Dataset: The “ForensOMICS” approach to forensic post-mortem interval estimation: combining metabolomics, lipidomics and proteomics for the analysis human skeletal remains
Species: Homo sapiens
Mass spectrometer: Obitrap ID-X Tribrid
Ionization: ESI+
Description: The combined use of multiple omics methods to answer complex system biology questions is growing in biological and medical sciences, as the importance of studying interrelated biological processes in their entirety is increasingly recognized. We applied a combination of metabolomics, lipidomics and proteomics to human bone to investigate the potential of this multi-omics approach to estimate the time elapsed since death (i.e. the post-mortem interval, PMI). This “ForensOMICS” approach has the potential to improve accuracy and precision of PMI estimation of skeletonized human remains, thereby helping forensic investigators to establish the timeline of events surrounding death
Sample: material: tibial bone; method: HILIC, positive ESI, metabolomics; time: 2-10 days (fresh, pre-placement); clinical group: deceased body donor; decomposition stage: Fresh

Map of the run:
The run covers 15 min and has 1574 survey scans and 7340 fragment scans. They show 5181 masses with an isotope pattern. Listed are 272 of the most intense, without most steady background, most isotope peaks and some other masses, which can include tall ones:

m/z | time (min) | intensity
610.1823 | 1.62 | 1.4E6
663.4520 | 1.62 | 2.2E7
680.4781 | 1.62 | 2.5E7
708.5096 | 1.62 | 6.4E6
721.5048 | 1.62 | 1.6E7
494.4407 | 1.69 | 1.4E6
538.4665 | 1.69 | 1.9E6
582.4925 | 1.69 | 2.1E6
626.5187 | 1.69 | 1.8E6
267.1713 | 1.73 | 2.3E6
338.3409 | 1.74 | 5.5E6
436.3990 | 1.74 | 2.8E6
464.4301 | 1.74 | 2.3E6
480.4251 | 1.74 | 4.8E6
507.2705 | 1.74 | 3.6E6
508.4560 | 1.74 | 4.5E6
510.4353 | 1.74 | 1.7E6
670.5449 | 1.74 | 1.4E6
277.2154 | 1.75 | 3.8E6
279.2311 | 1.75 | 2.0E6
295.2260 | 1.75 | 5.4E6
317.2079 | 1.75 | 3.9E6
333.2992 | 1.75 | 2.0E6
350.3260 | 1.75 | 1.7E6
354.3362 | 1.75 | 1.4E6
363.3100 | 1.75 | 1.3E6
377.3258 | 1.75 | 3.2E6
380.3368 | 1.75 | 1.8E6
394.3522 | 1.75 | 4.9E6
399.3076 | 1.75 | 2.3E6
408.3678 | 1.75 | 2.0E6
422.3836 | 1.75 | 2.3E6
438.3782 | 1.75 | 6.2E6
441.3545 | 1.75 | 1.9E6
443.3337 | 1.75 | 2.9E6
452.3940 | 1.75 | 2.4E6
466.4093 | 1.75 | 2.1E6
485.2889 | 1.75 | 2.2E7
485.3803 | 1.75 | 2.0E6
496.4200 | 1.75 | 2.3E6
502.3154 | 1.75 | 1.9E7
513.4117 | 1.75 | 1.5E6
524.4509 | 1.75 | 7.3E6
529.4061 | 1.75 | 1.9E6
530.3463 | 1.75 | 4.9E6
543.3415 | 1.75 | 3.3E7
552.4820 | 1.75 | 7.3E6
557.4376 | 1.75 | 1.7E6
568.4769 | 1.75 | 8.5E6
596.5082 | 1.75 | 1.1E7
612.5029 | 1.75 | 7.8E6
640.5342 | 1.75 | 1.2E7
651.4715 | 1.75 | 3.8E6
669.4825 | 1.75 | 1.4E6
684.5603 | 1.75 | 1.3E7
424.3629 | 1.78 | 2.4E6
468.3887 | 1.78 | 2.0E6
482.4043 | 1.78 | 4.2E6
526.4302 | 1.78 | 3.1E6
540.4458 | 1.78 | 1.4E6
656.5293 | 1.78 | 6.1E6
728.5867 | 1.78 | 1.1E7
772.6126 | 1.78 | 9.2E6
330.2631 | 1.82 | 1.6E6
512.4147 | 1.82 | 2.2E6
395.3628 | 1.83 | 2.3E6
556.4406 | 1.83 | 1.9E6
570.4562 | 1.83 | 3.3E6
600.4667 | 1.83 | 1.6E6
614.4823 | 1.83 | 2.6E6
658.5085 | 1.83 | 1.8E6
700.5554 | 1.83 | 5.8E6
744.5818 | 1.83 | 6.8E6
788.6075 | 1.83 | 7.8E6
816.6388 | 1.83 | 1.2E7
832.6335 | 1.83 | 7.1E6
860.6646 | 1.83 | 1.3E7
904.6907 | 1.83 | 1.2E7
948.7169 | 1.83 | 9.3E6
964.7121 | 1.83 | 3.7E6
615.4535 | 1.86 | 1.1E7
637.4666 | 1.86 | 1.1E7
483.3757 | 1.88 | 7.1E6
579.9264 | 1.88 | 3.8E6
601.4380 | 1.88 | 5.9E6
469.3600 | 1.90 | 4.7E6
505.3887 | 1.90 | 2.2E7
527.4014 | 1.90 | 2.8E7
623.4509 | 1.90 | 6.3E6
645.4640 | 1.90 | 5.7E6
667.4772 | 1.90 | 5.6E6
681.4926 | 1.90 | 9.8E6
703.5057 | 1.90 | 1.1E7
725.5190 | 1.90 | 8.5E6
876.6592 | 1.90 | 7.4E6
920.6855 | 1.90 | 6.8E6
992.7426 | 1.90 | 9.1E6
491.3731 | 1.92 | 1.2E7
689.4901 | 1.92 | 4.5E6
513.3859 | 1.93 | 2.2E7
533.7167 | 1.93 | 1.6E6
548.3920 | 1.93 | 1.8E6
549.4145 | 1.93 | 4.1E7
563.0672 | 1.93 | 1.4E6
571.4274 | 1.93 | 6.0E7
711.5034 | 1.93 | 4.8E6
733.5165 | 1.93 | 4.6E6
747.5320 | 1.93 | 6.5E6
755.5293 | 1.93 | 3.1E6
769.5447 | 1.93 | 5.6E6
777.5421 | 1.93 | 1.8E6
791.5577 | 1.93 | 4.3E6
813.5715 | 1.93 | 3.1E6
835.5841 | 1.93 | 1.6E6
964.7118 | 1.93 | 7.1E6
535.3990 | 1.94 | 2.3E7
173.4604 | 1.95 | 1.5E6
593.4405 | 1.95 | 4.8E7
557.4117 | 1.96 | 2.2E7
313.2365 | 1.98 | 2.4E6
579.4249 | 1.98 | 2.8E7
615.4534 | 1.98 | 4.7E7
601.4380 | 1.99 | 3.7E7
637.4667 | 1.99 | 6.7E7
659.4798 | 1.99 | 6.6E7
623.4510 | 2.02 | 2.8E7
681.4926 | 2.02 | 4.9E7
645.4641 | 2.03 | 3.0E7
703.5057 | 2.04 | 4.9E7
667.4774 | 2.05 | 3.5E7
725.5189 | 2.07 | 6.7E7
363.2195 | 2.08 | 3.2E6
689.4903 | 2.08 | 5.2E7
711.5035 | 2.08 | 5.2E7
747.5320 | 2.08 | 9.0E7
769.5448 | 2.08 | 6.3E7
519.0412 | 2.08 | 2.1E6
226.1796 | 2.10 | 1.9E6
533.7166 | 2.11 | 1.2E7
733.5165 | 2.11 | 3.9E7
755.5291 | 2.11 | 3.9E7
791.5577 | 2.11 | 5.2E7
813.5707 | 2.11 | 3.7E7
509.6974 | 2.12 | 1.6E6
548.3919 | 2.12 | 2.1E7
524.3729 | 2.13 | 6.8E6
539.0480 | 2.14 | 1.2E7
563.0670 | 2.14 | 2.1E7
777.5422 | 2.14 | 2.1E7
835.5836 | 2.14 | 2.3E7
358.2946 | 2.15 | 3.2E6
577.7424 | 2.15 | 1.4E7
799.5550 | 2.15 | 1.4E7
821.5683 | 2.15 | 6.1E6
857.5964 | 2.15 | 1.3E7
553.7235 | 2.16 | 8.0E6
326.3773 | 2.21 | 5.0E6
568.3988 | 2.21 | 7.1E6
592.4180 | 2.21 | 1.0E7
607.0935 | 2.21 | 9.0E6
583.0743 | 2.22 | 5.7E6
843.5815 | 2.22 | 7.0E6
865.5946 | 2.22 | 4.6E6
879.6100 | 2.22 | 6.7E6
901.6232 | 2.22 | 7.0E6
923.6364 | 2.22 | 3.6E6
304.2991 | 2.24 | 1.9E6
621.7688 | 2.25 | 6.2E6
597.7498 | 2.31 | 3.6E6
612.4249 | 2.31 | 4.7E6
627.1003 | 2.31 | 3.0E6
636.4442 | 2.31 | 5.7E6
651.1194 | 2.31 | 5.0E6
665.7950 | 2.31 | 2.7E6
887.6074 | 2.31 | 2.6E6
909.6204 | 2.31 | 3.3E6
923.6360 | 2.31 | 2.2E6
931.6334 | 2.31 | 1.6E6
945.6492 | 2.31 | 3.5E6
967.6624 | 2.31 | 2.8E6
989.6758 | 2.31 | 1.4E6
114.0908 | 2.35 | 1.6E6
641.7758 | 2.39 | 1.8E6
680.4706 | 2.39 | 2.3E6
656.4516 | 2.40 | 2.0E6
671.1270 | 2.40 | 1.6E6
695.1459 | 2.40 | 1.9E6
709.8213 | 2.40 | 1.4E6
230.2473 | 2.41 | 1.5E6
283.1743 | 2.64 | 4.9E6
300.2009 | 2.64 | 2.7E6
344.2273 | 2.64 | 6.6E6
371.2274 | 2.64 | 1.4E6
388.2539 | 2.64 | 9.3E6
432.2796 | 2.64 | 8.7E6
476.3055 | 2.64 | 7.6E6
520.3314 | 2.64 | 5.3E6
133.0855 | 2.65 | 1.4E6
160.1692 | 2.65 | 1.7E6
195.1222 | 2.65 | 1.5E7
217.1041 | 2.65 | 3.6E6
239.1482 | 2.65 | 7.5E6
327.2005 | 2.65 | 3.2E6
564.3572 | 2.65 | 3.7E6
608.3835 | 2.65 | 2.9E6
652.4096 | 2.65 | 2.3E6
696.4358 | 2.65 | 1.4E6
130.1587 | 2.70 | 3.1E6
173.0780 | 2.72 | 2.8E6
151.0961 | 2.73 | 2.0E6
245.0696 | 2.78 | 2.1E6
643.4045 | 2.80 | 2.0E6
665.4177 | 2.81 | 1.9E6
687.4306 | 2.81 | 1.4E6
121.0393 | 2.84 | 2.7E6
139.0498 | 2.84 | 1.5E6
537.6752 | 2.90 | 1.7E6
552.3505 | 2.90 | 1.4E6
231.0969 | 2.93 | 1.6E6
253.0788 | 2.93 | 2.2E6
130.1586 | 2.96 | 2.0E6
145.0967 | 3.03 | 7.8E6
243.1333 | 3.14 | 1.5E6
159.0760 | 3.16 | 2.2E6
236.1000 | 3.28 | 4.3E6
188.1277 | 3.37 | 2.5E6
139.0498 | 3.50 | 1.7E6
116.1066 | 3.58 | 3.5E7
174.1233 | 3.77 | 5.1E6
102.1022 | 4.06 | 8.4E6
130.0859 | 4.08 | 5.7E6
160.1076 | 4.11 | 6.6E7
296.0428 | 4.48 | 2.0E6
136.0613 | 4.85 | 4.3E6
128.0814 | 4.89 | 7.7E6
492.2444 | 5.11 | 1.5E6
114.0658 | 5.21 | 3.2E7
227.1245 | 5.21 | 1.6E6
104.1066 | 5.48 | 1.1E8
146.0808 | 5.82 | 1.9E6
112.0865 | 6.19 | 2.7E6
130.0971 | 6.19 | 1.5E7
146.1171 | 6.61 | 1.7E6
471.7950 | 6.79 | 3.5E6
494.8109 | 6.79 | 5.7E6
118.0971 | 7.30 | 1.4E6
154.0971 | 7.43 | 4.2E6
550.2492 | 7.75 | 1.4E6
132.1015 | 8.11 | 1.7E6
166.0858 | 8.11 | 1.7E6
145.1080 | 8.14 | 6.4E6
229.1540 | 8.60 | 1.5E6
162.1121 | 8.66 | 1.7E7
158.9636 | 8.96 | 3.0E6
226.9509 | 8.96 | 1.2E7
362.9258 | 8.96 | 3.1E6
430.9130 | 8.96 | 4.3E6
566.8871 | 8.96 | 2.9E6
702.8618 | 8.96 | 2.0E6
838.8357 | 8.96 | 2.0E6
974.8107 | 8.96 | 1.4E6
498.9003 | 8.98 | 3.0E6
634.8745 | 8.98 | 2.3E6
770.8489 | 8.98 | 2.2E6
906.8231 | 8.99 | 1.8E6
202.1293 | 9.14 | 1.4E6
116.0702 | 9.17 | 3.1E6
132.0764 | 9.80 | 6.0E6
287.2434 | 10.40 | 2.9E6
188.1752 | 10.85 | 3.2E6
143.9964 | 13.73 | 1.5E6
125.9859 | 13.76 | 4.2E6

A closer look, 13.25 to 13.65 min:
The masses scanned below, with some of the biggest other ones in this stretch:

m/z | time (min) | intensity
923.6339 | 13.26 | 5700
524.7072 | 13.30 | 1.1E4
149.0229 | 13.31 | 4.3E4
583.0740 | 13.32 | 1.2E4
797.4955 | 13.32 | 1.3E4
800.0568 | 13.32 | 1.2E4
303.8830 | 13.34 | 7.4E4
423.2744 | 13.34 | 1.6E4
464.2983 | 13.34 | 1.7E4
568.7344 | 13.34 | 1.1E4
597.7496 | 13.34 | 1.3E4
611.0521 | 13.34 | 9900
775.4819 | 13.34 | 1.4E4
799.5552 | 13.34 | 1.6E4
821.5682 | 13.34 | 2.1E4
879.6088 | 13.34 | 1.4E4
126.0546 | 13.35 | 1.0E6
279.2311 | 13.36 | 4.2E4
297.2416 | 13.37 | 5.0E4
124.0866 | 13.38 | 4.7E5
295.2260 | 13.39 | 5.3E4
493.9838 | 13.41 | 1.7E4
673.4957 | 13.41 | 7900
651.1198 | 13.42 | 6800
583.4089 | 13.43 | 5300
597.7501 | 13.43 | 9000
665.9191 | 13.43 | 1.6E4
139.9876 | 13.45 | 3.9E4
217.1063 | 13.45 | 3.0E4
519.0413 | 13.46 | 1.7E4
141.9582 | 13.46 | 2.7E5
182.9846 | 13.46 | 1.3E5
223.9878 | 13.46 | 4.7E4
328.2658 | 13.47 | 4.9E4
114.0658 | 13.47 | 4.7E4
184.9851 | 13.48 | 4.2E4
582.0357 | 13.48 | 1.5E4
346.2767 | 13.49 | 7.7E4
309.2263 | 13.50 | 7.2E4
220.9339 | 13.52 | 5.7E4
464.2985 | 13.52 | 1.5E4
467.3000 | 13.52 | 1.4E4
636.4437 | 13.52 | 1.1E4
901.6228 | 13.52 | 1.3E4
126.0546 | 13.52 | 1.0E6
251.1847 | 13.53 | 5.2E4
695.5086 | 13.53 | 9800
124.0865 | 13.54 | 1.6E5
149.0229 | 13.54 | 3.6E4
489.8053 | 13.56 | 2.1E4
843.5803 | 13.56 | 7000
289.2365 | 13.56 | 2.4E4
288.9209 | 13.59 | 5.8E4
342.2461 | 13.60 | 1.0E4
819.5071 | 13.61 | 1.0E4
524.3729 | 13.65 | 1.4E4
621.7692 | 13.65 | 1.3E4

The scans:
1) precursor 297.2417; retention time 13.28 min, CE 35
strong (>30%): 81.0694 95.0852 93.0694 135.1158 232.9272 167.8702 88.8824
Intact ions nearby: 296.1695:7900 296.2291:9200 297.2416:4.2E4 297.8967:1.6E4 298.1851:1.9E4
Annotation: The ion is C18H33O3+. Estimated probability 0.98.
Candidates for C18H32O3 [M+H]+, with the chance of each: Rhizobialide, CCCCCCC(=O)CCCCCCCC1CCC(=O)O1: 0.15 | something else: 0.85
Peak assignments: 81.0694 = C6H9+ | 93.0694 = C7H9+ | 95.0852 = C7H11+ | 135.1158 = C10H15+

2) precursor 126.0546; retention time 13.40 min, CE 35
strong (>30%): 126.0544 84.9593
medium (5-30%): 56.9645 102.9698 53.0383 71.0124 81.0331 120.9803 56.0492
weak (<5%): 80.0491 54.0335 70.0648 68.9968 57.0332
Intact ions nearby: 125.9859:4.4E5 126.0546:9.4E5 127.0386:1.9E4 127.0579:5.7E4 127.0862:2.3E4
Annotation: C6H8NO2+; most likely C6H7NO2 as [M+H]+. No structure assigned.

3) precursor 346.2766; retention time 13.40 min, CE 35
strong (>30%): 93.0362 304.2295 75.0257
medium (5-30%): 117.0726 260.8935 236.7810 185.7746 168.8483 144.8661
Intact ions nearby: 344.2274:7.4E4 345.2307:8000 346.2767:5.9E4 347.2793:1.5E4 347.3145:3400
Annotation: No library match. Candidate ion formulas, none certain: C19H40NO2S+, score 0.64. If right, neutral C19H39NO2S, [M+H]+. Under C19H40NO2S+: assigned ions: 304.2295 C16H34NO2S+, 117.0726 C6H13S+, 93.0362 C3H9OS+, 75.0257 C3H7S+. Losses from the precursor: C3H6 to 304.2295.

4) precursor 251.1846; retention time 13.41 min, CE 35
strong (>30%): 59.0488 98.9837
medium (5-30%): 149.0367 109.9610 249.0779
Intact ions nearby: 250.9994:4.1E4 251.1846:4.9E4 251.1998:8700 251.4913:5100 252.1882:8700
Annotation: Tentative composition C12H27O5+. Some main peaks are unassigned, so the spectrum may be mixed. The spectrum may be mixed.

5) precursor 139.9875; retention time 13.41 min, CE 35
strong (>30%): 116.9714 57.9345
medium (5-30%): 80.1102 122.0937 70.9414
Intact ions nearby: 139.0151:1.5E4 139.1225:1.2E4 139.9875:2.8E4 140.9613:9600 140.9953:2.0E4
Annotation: Reads as inorganic or metal-containing ion. Estimated probability 0.65.

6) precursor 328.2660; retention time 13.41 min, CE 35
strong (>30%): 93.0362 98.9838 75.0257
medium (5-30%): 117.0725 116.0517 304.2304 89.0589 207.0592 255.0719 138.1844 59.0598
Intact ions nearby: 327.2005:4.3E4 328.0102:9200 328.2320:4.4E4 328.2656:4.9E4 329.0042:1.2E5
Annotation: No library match. No confident formula. The spectrum may be mixed.

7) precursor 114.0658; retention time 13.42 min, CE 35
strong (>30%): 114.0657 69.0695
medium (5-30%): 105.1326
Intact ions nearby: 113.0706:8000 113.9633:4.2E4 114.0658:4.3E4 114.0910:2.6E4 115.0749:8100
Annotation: Tentative composition C4H8N3O+. A better scan would help confirm this. The spectrum may be mixed.

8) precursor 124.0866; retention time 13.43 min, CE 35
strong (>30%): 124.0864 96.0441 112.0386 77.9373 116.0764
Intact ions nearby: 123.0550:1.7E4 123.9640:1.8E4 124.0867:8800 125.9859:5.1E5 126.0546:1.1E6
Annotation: Tentative composition C6H10N3+. The spectrum may be mixed.

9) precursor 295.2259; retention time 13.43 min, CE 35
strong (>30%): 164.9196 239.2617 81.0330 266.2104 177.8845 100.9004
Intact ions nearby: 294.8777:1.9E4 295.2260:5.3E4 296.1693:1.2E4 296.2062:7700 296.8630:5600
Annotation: Tentative composition C18H31O3+. A better scan would help confirm this. Some main peaks are unassigned, so the spectrum may be mixed.

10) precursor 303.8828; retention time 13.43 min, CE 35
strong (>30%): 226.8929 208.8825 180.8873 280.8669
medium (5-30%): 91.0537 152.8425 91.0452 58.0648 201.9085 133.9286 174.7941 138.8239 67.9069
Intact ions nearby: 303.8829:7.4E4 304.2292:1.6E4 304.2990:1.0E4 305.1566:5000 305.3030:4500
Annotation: Reads as inorganic or metal-containing ion. Estimated probability 0.80.

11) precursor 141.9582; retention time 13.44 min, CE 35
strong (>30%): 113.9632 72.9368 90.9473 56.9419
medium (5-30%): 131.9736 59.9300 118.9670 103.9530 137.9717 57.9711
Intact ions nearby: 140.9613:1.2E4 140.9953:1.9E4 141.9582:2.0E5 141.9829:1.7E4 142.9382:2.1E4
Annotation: Reads as inorganic or metal-containing ion. Estimated probability 0.80.

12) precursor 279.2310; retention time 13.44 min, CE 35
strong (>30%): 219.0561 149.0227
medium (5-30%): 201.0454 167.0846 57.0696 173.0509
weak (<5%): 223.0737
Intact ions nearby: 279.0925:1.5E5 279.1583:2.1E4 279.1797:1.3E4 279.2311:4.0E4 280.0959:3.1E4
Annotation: The ion is C18H31O2+. A better scan would help confirm this. Some main peaks are unassigned, so the spectrum may be mixed. The spectrum may be mixed.

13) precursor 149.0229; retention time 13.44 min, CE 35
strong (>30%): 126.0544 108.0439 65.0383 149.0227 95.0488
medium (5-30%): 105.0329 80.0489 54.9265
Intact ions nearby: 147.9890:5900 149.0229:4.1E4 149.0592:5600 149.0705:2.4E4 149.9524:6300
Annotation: The ion is C8H5O3+. A better scan would help confirm this. Some main peaks are unassigned, so the spectrum may be mixed.

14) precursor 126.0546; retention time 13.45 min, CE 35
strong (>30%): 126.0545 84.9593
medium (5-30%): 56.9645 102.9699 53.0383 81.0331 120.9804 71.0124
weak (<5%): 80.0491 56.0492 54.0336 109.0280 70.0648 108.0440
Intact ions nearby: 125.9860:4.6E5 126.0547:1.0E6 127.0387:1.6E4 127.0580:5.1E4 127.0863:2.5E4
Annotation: C6H8NO2+; most likely C6H7NO2 as [M+H]+. No structure assigned.

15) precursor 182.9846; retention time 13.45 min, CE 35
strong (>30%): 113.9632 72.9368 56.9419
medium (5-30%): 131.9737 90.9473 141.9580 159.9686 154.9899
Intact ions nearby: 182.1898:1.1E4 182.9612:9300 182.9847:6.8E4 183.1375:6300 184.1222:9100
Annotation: Reads as inorganic or metal-containing ion. Estimated probability 0.80.

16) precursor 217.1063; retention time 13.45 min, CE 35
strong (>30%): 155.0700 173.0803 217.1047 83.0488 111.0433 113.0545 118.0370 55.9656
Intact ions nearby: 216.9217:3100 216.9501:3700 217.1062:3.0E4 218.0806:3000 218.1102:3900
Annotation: C10H17O5+; most likely C10H16O5 as [M+H]+. No structure assigned. Estimated probability 0.77.
Peak assignments: 83.0488 = C5H7O+ | 111.0433 = C6H7O2+ | 155.0700 = C8H11O3+ loss of C2H6O2 | 173.0803 = C8H13O4+ loss of C2H4O | 217.1047 = precursor

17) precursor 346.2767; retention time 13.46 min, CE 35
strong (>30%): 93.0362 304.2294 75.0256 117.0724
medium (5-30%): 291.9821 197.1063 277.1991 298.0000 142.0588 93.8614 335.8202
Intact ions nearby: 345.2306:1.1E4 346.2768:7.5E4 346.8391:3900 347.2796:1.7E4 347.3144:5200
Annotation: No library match. Candidate ion formulas, none certain: C19H40NO2S+, score 0.27. Losses from the precursor: C3H6 to 304.2294.

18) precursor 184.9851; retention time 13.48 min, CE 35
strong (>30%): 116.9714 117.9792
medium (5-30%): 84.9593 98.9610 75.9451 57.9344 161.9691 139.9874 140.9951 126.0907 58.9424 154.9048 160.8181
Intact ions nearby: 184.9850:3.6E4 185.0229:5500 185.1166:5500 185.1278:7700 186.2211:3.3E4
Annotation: Reads as inorganic or metal-containing ion. Estimated probability 0.80.

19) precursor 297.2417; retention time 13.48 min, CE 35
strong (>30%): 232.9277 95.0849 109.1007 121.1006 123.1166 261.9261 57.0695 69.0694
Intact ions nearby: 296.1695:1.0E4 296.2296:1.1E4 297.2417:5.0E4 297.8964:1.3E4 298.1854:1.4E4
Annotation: Tentative composition C18H33O3+. Estimated probability 0.88.
Candidates for C18H32O3 [M+H]+, with the chance of each: CC(=O)OCCC1C(C)(O)CCC2C(C)(C)CCCC21C: 0.14 | CC(C)=CCCC(C)=CCCC(C)OC(=O)OCC(C)C: 0.08 | something else: 0.78
Peak assignments: 57.0695 = C4H9+ | 69.0694 = C5H9+ | 95.0849 = C7H11+ | 109.1007 = C8H13+ | 121.1006 = C9H13+ | 123.1166 = C9H15+

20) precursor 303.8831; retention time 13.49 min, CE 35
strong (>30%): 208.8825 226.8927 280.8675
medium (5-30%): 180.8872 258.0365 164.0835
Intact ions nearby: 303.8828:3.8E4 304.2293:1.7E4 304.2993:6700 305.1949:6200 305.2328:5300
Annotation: Reads as inorganic or metal-containing ion. Estimated probability 0.80.

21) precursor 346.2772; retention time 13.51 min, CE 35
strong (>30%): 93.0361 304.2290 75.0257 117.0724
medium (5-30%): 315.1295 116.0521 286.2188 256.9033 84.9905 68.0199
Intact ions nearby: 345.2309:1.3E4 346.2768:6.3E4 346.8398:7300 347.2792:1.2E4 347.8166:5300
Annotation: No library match. Candidate ion formulas, none certain: C19H40NO2S+, score 0.10. Losses from the precursor: C3H6 to 304.2290.

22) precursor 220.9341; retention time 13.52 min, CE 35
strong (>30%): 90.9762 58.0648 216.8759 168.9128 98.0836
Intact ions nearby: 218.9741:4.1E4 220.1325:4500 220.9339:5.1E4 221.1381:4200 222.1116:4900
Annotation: Reads as inorganic or metal-containing ion. Estimated probability 0.65.

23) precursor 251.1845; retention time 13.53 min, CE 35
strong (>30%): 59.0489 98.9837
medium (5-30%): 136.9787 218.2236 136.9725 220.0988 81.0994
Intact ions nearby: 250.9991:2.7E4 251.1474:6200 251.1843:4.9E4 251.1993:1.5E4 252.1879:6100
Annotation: Tentative composition C12H27O5+. Some main peaks are unassigned, so the spectrum may be mixed.

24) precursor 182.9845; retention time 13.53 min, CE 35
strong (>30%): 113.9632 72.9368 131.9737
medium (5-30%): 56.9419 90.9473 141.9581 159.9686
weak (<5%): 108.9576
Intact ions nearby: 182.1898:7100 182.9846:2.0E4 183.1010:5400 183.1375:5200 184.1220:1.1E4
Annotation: Reads as inorganic or metal-containing ion. Estimated probability 0.80. The spectrum may be mixed.

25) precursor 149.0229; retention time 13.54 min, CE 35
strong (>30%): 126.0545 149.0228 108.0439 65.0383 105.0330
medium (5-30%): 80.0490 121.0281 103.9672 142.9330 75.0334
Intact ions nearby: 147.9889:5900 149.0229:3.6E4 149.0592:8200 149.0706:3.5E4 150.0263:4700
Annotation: The ion is C8H5O3+. The spectrum may be mixed.

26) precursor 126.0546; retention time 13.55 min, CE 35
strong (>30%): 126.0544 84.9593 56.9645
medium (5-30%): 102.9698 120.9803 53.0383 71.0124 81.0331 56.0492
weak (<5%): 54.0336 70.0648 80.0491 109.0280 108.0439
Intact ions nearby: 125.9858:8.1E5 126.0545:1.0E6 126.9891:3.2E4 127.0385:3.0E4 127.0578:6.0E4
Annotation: C6H8NO2+; most likely C6H7NO2 as [M+H]+. No structure assigned. Some main peaks are unassigned, so the spectrum may be mixed.

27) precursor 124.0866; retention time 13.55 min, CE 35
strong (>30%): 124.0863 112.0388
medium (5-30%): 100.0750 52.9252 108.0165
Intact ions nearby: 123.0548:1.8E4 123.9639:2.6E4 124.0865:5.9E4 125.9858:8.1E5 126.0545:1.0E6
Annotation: Tentative composition C6H10N3+.

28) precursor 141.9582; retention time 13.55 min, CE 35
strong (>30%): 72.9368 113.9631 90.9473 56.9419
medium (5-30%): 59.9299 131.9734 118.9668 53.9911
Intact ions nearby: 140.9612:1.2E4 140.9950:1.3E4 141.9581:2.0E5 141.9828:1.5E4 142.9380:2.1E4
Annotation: Reads as inorganic or metal-containing ion. Estimated probability 0.80.

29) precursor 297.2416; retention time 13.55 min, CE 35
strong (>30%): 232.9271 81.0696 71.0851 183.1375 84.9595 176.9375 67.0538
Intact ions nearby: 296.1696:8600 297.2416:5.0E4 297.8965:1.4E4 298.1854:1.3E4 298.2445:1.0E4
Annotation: Tentative composition C18H33O3+. Some main peaks are unassigned, so the spectrum may be mixed.

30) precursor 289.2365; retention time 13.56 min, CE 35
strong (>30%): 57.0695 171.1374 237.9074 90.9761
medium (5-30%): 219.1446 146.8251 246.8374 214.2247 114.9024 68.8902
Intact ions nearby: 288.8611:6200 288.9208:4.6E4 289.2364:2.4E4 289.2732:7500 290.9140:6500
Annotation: Tentative composition C16H33O4+. The call may need more than this one scan. Some main peaks are unassigned, so the spectrum may be mixed. The spectrum may be mixed.

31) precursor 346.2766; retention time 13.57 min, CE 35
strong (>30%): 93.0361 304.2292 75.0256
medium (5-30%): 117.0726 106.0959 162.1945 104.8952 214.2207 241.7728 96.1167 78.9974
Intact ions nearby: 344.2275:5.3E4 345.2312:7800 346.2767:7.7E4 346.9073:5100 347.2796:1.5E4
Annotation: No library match. Candidate ion formulas, none certain: C19H40NO2S+, score 0.25. Losses from the precursor: C3H6 to 304.2292.

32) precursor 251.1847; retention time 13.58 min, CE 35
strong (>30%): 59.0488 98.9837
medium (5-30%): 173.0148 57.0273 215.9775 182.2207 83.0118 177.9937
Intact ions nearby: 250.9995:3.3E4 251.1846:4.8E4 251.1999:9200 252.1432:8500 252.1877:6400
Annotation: The ion is C12H27O5+. A better scan would help confirm this. Some main peaks are unassigned, so the spectrum may be mixed. The spectrum may be mixed.

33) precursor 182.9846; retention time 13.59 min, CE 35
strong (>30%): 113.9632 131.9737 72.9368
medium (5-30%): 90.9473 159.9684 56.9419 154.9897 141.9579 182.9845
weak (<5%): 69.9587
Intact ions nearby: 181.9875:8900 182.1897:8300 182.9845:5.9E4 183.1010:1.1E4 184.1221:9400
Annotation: Reads as inorganic or metal-containing ion. Estimated probability 0.80.

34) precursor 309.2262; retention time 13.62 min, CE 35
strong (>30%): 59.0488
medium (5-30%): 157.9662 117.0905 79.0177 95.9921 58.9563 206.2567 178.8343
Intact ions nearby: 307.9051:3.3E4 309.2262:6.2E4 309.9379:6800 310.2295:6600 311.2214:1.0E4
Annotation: [M+H]+ of C15H32O6, probably PPG (5), CC(O)COC(C)COC(C)COC(C)COC(C)CO. Estimated probability 0.82. Likely class: Organooxygen compounds.
Candidates for C15H32O6 [M+H]+, with the chance of each: PPG (5), CC(O)COC(C)COC(C)COC(C)COC(C)CO: 0.82 | something else: 0.18
Peak assignments: 59.0488 = C3H7O+ | 79.0177 = C5H3O+ | 117.0905 = C6H13O2+

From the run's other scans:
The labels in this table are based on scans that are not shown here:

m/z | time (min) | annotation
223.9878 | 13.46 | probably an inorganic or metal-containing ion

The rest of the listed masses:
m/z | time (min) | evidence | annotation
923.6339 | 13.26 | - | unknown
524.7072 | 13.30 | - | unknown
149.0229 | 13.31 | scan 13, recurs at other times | probably C8H5O3+ (the spectrum may be mixed) (perhaps background, or a peak's tail)
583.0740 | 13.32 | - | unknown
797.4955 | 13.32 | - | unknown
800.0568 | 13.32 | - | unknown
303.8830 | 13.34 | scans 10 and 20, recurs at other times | probably an inorganic or metal-containing ion (perhaps background, or a peak's tail)
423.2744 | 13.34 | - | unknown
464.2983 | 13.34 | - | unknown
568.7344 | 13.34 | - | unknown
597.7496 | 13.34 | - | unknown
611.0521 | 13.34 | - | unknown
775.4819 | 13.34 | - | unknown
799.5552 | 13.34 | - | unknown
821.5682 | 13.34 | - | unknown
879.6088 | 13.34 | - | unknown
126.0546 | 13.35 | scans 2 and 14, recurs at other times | probably C6H7NO2 [M+H]+ (perhaps background, or a peak's tail)
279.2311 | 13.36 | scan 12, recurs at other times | probably C18H31O2+ (the spectrum may be mixed) (perhaps background, or a peak's tail)
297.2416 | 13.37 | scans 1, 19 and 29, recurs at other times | C18H33O3+ (perhaps background, or a peak's tail)
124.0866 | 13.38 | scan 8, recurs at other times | tentatively C6H10N3+ (the spectrum may be mixed) (perhaps background, or a peak's tail)
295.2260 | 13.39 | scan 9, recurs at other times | tentatively C18H31O3+ (the spectrum may be mixed) (perhaps background, or a peak's tail)
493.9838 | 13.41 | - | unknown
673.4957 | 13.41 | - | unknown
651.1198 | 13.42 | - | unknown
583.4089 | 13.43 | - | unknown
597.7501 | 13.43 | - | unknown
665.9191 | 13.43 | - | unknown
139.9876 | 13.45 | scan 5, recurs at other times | probably an inorganic or metal-containing ion (perhaps background, or a peak's tail)
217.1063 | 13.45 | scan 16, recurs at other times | probably C10H16O5 [M+H]+ (perhaps background, or a peak's tail)
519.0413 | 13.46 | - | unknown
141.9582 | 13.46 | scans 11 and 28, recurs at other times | probably an inorganic or metal-containing ion (perhaps background, or a peak's tail)
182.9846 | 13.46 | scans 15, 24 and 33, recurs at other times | probably an inorganic or metal-containing ion (perhaps background, or a peak's tail)
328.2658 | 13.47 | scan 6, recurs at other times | unknown (perhaps background, or a peak's tail)
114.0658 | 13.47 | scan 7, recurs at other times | tentatively C4H8N3O+ (the spectrum may be mixed) (perhaps background, or a peak's tail)
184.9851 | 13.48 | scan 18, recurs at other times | probably an inorganic or metal-containing ion (perhaps background, or a peak's tail)
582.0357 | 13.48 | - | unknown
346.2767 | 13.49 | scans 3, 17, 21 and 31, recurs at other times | unknown (perhaps background, or a peak's tail)
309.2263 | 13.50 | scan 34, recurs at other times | likely PPG (5), C15H32O6 [M+H]+, usually a lab contaminant (perhaps background, or a peak's tail)
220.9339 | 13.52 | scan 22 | probably an inorganic or metal-containing ion
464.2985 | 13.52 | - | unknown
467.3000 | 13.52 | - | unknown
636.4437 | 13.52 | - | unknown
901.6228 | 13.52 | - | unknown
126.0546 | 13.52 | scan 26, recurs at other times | probably C6H7NO2 [M+H]+ (the spectrum may be mixed) (perhaps background, or a peak's tail)
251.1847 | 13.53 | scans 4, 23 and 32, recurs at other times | tentatively C12H27O5+ (the spectrum may be mixed) (perhaps background, or a peak's tail)
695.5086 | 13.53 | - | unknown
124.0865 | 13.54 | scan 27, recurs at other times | tentatively C6H10N3+ (perhaps background, or a peak's tail)
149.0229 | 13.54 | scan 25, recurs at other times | probably C8H5O3+ (the spectrum may be mixed) (perhaps background, or a peak's tail)
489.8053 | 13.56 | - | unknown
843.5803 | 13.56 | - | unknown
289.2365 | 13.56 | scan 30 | tentatively C16H33O4+ (the spectrum may be mixed)
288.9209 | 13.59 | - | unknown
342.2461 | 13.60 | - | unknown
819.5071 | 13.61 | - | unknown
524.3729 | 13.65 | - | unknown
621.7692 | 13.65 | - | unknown